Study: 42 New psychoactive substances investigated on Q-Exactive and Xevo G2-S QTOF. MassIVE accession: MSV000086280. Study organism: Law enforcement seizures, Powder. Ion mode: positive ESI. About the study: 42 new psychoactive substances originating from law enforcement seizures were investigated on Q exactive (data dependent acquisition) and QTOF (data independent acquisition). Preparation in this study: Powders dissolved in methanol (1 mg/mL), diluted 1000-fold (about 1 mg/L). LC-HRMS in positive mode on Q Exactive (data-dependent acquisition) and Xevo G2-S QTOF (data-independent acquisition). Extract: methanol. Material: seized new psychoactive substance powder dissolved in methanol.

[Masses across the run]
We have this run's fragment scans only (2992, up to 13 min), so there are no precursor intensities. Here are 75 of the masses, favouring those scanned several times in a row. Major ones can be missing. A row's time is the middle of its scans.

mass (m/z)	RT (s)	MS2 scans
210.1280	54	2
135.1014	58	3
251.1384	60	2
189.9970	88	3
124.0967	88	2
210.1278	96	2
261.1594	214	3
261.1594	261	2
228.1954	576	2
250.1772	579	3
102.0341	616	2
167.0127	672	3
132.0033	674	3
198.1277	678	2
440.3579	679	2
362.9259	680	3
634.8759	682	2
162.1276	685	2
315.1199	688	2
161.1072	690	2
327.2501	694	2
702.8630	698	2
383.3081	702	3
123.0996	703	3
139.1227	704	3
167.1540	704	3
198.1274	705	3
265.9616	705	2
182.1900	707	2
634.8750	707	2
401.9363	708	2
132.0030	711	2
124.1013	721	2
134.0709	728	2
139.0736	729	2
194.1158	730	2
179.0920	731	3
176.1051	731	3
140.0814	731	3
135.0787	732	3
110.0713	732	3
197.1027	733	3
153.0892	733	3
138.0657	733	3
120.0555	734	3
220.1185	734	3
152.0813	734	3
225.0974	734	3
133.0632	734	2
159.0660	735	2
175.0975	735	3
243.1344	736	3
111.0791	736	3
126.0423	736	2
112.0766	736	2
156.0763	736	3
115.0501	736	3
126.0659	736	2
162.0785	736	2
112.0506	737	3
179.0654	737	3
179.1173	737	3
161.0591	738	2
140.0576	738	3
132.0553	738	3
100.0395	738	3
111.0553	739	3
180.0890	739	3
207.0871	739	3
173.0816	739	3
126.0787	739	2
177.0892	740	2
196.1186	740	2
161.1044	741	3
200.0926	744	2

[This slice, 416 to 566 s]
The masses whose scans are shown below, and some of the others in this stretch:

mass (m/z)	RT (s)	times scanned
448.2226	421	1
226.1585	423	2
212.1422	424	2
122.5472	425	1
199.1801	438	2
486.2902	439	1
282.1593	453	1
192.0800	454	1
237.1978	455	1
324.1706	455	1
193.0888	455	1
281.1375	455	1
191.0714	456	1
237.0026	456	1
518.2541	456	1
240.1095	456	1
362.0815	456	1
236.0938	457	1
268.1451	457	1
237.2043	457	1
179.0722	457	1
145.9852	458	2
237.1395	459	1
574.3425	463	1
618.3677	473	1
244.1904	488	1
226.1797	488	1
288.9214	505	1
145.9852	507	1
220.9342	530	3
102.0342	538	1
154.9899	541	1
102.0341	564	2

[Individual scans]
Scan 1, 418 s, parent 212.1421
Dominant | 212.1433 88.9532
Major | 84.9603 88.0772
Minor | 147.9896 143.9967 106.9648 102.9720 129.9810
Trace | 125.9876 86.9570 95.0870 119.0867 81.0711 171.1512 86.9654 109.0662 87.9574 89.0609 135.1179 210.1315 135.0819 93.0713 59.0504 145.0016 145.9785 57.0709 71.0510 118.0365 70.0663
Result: Tentative composition C13H19NNa+. Another ion of the same compound would help confirm this. Some main peaks are unassigned, so the spectrum may be mixed.

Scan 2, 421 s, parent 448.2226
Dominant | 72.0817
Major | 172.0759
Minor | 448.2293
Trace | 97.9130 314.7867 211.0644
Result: Tentative composition C26H30N3O4+. Confidence 0.66.
Annotated peaks: 72.0817 C4H10N+ | 172.0759 C11H10NO+ | 448.2293 C26H30N3O4+ precursor

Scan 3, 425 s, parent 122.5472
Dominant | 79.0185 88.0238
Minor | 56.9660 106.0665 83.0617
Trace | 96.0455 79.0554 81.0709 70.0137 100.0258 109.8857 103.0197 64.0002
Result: Formula: undetermined. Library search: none.

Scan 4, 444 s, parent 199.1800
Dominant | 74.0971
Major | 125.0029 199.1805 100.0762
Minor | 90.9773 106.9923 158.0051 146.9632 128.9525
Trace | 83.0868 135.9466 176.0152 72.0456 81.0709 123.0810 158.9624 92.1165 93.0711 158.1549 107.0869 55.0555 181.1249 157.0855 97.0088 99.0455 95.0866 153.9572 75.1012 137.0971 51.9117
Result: Ion C11H23N2O+, likely [M+H]+ of C11H22N2O; structure open.

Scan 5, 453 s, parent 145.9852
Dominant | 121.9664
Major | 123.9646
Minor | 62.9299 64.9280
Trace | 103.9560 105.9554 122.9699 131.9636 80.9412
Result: Reads as inorganic or metal-containing ion. Confidence 0.80.

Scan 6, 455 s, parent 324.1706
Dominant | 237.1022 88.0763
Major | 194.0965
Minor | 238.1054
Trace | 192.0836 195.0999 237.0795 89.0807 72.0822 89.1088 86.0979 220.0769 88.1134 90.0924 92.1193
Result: Ion C19H22N3O2+, likely [M+H]+ of C19H21N3O2; structure open. Confidence 0.82.
Annotated peaks: 88.0763 C4H10NO+ | 194.0965 C14H12N+ | 237.1022 C15H13N2O+

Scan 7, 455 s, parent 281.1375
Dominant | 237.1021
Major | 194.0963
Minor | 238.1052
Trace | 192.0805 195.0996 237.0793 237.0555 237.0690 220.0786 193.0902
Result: Ranked ion formulas (unconfirmed): C16H17N4O+ 0.09. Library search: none.

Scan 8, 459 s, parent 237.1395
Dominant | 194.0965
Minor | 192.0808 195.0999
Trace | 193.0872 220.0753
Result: Ranked ion formulas (unconfirmed): C16H17N2+ 0.54. The first would be C16H16N2 as [M+H]+. Assuming C16H17N2+: fragments: 194.0965 C14H12N+, 192.0808 C14H10N+. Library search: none.

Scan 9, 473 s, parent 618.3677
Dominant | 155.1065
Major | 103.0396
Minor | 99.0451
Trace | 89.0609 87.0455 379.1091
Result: Small ions: 103.0396 C4H7O3+, 89.0609 C4H9O2+, 87.0455 C4H7O2+. Ranked ion formulas (unconfirmed): C27H56NO14+ 0.37. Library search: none.

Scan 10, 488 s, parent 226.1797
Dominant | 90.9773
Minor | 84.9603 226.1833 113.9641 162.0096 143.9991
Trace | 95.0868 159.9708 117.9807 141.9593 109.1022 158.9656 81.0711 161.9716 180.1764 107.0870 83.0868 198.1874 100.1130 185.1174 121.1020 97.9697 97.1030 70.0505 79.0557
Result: Tentative composition C13H24NO2+. This scan alone may not settle the call. Some main peaks are unassigned, so the spectrum may be mixed.

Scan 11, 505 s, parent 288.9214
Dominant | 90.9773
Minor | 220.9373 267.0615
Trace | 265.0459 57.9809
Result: Reads as inorganic or metal-containing ion. This scan alone may not settle the call. Confidence 0.78.

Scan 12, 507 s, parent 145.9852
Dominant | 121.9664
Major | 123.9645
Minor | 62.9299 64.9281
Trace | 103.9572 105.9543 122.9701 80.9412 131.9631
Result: Reads as inorganic or metal-containing ion. Confidence 0.80.

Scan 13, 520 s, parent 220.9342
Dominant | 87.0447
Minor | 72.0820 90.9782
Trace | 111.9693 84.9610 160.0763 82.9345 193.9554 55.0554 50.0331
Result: Formula: undetermined. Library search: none.

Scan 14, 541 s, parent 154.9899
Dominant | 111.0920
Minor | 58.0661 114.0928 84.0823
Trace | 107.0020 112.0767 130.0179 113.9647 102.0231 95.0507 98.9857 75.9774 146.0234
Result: Formula: undetermined. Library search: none.

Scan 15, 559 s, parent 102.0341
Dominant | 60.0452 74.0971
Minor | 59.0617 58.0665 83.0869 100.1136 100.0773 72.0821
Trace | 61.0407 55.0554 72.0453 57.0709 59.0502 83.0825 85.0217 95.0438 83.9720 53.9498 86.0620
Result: Formula: undetermined. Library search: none.

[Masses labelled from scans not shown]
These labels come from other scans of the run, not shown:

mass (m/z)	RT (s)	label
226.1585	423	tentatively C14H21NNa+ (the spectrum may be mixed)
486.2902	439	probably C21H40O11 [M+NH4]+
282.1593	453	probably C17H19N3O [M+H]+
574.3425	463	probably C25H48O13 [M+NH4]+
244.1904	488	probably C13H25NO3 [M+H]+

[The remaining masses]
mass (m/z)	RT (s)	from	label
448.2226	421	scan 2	tentatively C26H30N3O4+
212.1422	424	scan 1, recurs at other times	tentatively C13H19NNa+ (the spectrum may be mixed) (perhaps background, or a peak's tail)
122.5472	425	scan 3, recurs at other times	unlabelled (perhaps background, or a peak's tail)
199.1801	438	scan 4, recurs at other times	probably C11H22N2O [M+H]+ (perhaps background, or a peak's tail)
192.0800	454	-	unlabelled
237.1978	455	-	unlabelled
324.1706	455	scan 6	probably C19H21N3O2 [M+H]+
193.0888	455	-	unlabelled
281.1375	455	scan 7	unlabelled
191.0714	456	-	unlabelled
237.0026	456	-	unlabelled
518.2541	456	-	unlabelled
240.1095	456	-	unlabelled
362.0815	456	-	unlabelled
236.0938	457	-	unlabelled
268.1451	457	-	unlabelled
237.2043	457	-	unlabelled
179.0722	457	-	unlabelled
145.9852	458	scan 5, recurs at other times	probably an inorganic or metal-containing ion (perhaps background, or a peak's tail)
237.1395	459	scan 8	unlabelled
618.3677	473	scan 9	unlabelled
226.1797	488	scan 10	tentatively C13H24NO2+ (the spectrum may be mixed)
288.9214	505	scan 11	probably an inorganic or metal-containing ion
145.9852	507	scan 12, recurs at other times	probably an inorganic or metal-containing ion (perhaps background, or a peak's tail)
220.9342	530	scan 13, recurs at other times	unlabelled (perhaps background, or a peak's tail)
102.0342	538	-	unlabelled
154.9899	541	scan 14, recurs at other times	unlabelled (perhaps background, or a peak's tail)
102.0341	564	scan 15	unlabelled